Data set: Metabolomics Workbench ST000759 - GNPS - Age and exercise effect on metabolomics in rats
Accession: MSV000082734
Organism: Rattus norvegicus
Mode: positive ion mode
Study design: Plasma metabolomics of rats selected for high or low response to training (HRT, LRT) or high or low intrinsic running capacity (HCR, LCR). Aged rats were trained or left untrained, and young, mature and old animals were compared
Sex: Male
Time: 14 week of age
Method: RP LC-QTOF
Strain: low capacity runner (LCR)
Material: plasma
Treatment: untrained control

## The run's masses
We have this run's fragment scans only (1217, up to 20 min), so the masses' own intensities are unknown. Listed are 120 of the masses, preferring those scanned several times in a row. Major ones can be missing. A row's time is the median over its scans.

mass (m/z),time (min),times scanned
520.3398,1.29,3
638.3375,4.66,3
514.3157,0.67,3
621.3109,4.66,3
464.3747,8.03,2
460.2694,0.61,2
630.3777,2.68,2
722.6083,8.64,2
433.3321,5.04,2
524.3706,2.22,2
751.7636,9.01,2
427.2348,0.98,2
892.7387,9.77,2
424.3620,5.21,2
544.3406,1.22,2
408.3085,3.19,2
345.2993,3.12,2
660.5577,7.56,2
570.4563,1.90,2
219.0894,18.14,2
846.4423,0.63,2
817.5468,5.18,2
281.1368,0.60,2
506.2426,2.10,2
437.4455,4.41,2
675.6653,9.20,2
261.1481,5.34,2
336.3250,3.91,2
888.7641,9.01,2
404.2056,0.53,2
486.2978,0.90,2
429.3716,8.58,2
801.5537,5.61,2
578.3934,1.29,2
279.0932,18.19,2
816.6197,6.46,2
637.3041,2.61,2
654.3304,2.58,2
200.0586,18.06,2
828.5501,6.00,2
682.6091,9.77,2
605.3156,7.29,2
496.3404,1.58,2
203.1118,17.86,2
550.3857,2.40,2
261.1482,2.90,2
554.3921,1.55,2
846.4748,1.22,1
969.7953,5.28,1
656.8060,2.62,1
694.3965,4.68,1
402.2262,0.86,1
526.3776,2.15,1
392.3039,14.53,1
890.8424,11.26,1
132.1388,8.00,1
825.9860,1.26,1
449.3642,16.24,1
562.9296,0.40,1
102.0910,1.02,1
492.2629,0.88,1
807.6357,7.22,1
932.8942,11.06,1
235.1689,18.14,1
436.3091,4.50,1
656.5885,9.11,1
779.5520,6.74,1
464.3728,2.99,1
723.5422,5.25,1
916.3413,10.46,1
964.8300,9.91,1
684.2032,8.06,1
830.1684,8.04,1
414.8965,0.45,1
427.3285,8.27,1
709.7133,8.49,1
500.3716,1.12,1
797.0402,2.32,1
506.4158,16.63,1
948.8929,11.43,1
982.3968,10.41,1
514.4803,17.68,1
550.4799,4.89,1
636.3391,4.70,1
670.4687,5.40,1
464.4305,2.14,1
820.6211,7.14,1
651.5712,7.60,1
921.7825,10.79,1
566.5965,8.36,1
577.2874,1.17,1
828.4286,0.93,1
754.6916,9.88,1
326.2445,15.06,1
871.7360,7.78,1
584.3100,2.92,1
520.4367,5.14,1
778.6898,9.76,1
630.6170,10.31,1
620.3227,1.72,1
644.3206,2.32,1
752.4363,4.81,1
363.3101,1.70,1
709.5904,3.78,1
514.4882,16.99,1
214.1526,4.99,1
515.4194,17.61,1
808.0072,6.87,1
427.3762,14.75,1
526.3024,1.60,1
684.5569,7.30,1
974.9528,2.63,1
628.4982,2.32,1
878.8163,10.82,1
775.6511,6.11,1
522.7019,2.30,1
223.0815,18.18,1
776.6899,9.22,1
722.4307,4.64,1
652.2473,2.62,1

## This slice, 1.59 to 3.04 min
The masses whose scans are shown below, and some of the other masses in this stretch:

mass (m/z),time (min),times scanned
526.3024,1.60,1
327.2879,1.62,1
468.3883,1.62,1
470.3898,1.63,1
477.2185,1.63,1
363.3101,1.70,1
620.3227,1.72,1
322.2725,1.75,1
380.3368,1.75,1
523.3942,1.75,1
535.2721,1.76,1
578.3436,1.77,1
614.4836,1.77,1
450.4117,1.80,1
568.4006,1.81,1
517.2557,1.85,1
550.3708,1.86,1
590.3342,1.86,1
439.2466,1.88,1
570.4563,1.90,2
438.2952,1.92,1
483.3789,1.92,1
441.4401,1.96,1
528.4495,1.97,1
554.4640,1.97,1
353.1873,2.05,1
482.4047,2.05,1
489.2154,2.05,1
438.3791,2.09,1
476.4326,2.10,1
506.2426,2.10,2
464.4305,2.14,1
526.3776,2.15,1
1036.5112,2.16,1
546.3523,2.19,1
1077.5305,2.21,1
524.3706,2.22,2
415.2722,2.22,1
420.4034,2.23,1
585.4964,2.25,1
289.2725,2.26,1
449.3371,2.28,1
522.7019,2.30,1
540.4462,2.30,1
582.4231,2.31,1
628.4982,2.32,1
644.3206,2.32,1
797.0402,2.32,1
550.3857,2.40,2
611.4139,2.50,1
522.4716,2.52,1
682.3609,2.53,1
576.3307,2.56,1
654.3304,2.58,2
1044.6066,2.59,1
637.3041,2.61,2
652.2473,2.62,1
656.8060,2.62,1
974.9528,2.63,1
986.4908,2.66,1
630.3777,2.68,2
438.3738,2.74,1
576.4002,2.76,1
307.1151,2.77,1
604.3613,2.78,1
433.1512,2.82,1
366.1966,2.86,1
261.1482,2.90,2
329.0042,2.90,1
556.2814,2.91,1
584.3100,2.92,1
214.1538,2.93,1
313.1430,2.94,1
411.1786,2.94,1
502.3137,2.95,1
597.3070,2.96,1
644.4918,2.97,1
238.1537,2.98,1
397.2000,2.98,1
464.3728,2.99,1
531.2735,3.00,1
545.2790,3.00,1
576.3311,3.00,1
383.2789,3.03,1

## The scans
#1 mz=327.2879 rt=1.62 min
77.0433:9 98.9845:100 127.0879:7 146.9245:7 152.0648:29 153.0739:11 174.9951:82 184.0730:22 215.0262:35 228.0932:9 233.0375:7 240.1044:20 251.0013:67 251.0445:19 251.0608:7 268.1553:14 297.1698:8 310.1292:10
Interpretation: Low-mass fragments fit 127.0879 C6H11N2O+. Formula: undetermined. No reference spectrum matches.

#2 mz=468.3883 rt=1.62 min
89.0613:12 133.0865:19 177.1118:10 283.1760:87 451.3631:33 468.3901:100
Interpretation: Tentatively Hexaethylene glycol monododecyl ether, CCCCCCCCCCCCOCCOCCOCCOCCOCCOCCO or a related isomer (C24H50O7, [M+NH4]+). Estimated probability 0.51. Class: Organooxygen compounds.
Assigned peaks:
- 468.3901 C24H54NO7+ (precursor)
- 451.3631 C24H51O7+ loss of NH3
- 283.1760 C12H27O7+
Ranked candidates for C24H50O7 [M+NH4]+:
- Hexaethylene glycol monododecyl ether, CCCCCCCCCCCCOCCOCCOCCOCCOCCOCCO 0.27
- CCCCCCCCCCC(C)OCCOCCOCCOCCOCCOCCO (in silico) 0.04
- CCCCCCCC(CCCC)OCCOCCOCCOCCOCCOCCO 0.03
- not listed 0.66

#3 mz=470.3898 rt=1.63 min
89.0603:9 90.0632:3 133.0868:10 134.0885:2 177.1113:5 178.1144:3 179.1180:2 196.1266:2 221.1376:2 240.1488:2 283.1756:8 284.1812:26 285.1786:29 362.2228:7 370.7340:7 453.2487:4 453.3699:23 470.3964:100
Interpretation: Low-mass fragments fit 133.0868 C6H13O3+, 89.0603 C4H9O2+. Formula: undetermined. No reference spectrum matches.

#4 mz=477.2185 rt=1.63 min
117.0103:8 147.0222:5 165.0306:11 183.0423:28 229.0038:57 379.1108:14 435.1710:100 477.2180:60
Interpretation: Ion formula probably C22H39O7P2+. Estimated probability 0.74. Class: Benzene and substituted derivatives.
Assigned peaks:
- 477.2180 C22H39O7P2+ (precursor)
- 435.1710 C19H33O7P2+ loss of C3H6
- 165.0306 C5H10O4P+

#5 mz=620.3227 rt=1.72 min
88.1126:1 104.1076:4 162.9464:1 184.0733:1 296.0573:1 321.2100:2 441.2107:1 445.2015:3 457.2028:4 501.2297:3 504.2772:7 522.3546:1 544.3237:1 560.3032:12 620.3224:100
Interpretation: Losses from the precursor: C2H4O2 to 560.3032. Low-mass fragments fit 104.1076 C5H14NO+, 88.1126 C5H14N+. Formula: undetermined. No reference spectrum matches.

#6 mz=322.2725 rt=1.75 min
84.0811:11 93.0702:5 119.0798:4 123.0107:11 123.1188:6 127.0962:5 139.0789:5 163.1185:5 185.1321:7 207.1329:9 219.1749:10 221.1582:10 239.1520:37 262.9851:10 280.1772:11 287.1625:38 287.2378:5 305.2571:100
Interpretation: Low-mass fragments fit 93.0702 C7H9+, 84.0811 C5H10N+. Formula: undetermined. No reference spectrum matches.

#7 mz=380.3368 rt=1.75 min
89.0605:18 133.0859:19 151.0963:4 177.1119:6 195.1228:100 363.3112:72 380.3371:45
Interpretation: Likely 3,6,9,12-Tetraoxatetracosan-1-ol, CCCCCCCCCCCCOCCOCCOCCOCCO or a close isomer (C20H42O5, [M+NH4]+). Estimated probability 0.79. Class: Organooxygen compounds.
Assigned peaks:
- 380.3371 C20H46NO5+ (precursor)
- 363.3112 C20H43O5+ loss of NH3
- 195.1228 C8H19O5+
- 151.0963 C6H15O4+

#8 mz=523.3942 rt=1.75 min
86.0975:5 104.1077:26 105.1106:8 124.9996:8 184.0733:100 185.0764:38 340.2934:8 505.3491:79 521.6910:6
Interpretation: Low-mass fragments fit 104.1077 C5H14NO+, 86.0975 C5H12N+. Formula: undetermined. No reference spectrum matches.

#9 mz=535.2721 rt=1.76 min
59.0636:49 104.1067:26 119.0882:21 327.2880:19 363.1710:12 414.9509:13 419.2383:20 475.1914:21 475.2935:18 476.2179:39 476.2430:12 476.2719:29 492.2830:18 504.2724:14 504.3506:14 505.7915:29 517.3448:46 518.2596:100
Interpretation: Ion formula probably C21H39N6O10+. The call may need more than this one scan.

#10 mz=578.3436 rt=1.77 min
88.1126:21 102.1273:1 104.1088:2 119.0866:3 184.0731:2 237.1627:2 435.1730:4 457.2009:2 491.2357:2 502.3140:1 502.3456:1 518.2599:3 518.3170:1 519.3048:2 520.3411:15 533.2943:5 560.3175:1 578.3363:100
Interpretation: Low-mass fragments fit 119.0866 C9H11+, 102.1273 C6H16N+, 88.1126 C5H14N+. Formula: undetermined. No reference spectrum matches.

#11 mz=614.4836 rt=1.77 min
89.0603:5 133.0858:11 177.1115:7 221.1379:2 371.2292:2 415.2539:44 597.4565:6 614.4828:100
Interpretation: Ion C31H68NO10+, likely [M+NH4]+ of C31H64O10; structure open. Estimated probability 0.85.
Assigned peaks:
- 614.4828 C31H68NO10+ (precursor)
- 597.4565 C31H65O10+ loss of NH3
- 415.2539 C18H39O10+
- 371.2292 C16H35O9+
- 221.1379 C10H21O5+
- 177.1115 C8H17O4+
- 133.0858 C6H13O3+
- 89.0603 C4H9O2+
Ranked candidates for C31H64O10 [M+NH4]+:
- CCCCCCCCCCCCCOCCOCCOCCOCCOCCOCCOCCOCCOCCO 0.05
- CCCCCCCC(CCCCC)OCCOCCOCCOCCOCCOCCOCCOCCOCCO 0.05
- CCCCCCCCCCCC(C)OCCOCCOCCOCCOCCOCCOCCOCCOCCO (in silico) 0.03
- not listed 0.87

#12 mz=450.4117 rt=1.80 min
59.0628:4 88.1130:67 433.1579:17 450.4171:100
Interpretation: Low-mass fragments fit 88.1130 C5H14N+. Ranked ion formulas (unconfirmed): C32H52N+ 0.12. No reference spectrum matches.

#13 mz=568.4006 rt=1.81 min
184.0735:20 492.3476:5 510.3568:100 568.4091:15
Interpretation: Ranked ion formulas (unconfirmed): C35H54NO5+ 0.19. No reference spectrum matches.

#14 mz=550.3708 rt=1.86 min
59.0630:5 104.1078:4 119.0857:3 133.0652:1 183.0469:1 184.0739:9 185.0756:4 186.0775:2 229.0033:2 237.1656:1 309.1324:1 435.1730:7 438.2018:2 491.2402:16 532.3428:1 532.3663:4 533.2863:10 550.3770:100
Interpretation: Low-mass fragments fit 119.0857 C9H11+, 104.1078 C5H14NO+. Formula: undetermined. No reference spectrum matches.

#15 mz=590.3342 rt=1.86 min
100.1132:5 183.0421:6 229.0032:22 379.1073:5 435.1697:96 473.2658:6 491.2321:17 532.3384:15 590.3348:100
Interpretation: Low-mass fragments fit 100.1132 C6H14N+. Ranked ion formulas (unconfirmed): C29H54NO7P2+ 0.11. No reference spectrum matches.

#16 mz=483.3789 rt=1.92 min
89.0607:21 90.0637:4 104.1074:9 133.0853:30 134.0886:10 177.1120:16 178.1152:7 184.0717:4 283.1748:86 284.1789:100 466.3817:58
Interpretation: Low-mass fragments fit 104.1074 C5H14NO+, 89.0607 C4H9O2+. Formula: undetermined. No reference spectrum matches.

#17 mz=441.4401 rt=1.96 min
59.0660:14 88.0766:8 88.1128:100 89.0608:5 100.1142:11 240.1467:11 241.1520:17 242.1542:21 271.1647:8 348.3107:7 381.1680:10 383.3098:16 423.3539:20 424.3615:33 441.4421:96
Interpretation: Low-mass fragments fit 88.1128 C5H14N+, 88.0766 C4H10NO+. Formula: undetermined. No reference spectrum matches.

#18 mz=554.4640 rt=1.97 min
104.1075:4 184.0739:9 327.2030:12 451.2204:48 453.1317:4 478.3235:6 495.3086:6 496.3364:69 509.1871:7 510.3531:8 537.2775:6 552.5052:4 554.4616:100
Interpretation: Ion formula probably C29H64NO8+.

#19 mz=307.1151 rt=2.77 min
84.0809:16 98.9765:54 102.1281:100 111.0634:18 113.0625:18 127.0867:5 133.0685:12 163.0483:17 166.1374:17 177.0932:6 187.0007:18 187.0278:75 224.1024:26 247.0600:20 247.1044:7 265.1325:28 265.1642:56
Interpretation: Low-mass fragments fit 102.1281 C6H16N+, 84.0809 C5H10N+. Formula: undetermined. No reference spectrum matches.

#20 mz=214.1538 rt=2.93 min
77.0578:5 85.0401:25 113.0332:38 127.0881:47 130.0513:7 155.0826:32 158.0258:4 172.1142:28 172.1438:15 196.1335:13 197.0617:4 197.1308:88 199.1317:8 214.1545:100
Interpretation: Ion formula probably C10H20N3O2+. The call may need more than this one scan.

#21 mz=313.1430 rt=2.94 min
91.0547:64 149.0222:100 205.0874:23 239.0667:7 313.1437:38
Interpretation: Ion formula probably C19H21O4+. This ion alone may not settle the call.

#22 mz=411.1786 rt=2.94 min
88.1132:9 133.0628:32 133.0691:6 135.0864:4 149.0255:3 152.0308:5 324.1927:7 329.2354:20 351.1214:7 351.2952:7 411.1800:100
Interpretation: Ion formula probably C22H28NaO6+. A better scan would help confirm this.

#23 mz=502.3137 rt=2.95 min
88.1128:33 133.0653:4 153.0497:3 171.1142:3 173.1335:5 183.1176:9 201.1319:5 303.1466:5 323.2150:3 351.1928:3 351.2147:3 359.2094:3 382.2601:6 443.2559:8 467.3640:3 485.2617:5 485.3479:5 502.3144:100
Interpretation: Low-mass fragments fit 173.1335 C13H17+, 88.1128 C5H14N+. Formula: undetermined. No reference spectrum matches.

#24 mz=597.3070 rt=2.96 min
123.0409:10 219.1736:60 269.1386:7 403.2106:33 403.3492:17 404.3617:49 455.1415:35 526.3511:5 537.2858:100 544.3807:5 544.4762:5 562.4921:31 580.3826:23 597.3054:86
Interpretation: Losses from the precursor: C2H4O2 to 537.2858. Ranked ion formulas (unconfirmed): C29H50NaO9S+ 0.08. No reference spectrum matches.

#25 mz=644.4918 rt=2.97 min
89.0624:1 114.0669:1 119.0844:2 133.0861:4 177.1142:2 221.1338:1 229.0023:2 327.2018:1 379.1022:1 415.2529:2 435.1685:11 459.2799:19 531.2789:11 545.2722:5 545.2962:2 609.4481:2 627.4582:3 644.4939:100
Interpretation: Ion formula probably C32H70NO11+.

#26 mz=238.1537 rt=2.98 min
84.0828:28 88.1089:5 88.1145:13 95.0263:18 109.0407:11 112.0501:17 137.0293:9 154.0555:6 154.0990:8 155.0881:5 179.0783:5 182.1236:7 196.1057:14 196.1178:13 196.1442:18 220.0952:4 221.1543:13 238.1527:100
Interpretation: Losses from the precursor: C2H2O to 196.1442. Low-mass fragments fit 112.0501 C4H6N3O+. Formula: undetermined. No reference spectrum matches.

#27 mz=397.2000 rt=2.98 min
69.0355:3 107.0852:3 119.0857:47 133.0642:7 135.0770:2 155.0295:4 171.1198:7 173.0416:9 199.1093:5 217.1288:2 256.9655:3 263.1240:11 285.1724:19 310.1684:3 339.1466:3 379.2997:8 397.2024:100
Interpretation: Ion formula C24H29O5+; adduct and structure open. A better scan would help confirm this.

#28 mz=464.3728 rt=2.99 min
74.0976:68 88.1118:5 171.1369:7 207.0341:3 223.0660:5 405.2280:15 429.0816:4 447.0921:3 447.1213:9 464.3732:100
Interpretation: Ion formula C28H50NO4+; adduct and structure open. A better scan would help confirm this. Estimated probability 0.91.
Assigned peaks:
- 464.3732 C28H50NO4+ (precursor)
- 88.1118 C5H14N+
- 74.0976 C4H12N+

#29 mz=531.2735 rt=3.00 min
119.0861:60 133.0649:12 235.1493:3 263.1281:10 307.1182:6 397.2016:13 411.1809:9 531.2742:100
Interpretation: Ion formula probably C33H39O6+. This ion alone may not settle the call. Estimated probability 0.61.
Assigned peaks:
- 531.2742 C33H39O6+ (precursor)
- 411.1809 C24H27O6+
- 397.2016 C24H29O5+
- 307.1182 C16H19O6+
- 263.1281 C15H19O4+
- 235.1493 C18H19+
- 133.0649 C9H9O+
- 119.0861 C9H11+

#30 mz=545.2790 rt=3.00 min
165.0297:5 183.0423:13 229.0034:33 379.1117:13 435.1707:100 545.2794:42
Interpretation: Ranked ion formulas (unconfirmed): C32H43NaO4P+ 0.09. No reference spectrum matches.

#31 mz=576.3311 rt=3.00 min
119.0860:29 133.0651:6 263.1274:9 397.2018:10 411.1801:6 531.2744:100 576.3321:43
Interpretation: Losses from the precursor: C2H7N to 531.2744. Low-mass fragments fit 119.0860 C9H11+. Ranked ion formulas (unconfirmed): C35H46NO6+ 0.24; C28H51NO9P+ 0.19. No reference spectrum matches.

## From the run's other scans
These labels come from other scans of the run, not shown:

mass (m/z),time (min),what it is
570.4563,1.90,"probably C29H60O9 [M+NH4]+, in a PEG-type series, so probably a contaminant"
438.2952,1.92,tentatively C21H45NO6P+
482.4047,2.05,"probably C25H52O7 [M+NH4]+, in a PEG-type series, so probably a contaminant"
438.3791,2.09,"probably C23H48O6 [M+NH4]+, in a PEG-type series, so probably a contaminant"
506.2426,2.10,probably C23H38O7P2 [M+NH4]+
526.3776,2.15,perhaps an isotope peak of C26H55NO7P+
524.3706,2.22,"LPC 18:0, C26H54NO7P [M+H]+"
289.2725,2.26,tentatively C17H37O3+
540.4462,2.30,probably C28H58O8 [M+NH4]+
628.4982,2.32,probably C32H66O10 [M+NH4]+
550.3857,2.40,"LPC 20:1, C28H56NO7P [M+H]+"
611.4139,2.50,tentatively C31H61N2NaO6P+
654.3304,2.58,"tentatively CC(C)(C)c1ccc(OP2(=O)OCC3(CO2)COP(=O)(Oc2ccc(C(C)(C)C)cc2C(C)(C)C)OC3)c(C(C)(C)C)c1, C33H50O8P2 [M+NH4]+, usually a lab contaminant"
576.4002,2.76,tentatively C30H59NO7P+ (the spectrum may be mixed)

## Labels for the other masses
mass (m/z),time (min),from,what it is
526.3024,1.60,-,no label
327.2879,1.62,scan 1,no label
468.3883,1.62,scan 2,"tentatively Hexaethylene glycol monododecyl ether or an isomer, C24H50O7 [M+NH4]+, usually a lab contaminant"
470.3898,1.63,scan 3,no label
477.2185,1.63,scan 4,tentatively C22H39O7P2+
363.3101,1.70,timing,"probably [M+H]+ of the molecule that gives 380.3368 (likely 3,6,9,12-Tetraoxatetracosan-1-ol or an isomer), usually a lab contaminant"
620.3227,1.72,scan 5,no label
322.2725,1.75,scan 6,no label
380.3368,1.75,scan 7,"likely 3,6,9,12-Tetraoxatetracosan-1-ol or an isomer, C20H42O5 [M+NH4]+, usually a lab contaminant"
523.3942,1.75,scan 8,no label
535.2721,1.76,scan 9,tentatively C21H39N6O10+
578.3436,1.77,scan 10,no label
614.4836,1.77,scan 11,"probably C31H64O10 [M+NH4]+, in a PEG-type series, so probably a contaminant"
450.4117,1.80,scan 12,no label
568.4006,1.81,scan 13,no label
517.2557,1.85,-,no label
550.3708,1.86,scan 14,no label
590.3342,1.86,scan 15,no label
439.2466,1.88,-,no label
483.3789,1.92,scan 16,no label
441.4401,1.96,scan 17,no label
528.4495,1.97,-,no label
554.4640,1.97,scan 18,tentatively C29H64NO8+
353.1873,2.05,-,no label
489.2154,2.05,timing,probably [M+H]+ of the molecule that gives 506.2426 (C23H38O7P2)
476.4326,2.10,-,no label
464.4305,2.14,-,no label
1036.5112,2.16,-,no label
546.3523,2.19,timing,probably [M+Na]+ of the molecule that gives 524.3706 (LPC 18:0)
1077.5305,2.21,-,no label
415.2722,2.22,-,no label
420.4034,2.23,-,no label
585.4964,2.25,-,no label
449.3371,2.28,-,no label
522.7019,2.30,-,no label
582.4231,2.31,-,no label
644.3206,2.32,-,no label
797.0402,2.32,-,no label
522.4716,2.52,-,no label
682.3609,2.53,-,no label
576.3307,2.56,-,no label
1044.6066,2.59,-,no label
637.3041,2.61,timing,"probably [M+H]+ of the molecule that gives 654.3304 (C33H50O8P2), usually a lab contaminant"
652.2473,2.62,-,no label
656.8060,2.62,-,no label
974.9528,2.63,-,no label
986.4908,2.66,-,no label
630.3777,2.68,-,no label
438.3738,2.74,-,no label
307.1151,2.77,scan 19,no label
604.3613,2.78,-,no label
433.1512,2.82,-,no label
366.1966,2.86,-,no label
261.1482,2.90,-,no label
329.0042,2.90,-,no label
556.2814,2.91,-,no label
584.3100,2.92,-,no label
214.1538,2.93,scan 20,tentatively C10H20N3O2+
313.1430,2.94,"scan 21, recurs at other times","tentatively C19H21O4+ (perhaps background, or a peak's tail)"
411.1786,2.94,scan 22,tentatively C22H28NaO6+
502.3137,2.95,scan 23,no label
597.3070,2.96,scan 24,no label
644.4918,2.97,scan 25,tentatively C32H70NO11+
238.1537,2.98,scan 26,no label
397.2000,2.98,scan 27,probably C24H29O5+
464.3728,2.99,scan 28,probably C28H50NO4+
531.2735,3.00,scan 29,tentatively C33H39O6+
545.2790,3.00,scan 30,no label
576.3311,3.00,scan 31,no label
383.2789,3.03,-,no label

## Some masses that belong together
- At 1.75 min, 2 masses probably come from one molecule, likely 3,6,9,12-Tetraoxatetracosan-1-ol or an isomer (C20H42O5), usually a lab contaminant: 380.3368 [M+NH4]+ and 363.3101 [M+H]+.
- At 2.10 min, 2 masses probably come from one molecule, C23H38O7P2: 506.2426 [M+NH4]+ and 489.2154 [M+H]+.
- At 2.22 min, 2 masses probably come from one molecule, LPC 18:0 (C26H54NO7P): 524.3706 [M+H]+ and 546.3523 [M+Na]+.
- At 2.58 min, 2 masses probably come from one molecule, tentatively CC(C)(C)c1ccc(OP2(=O)OCC3(CO2)COP(=O)(Oc2ccc(C(C)(C)C)cc2C(C)(C)C)OC3)c(C(C)(C)C)c1 (C33H50O8P2), usually a lab contaminant: 654.3304 [M+NH4]+ and 637.3041 [M+H]+.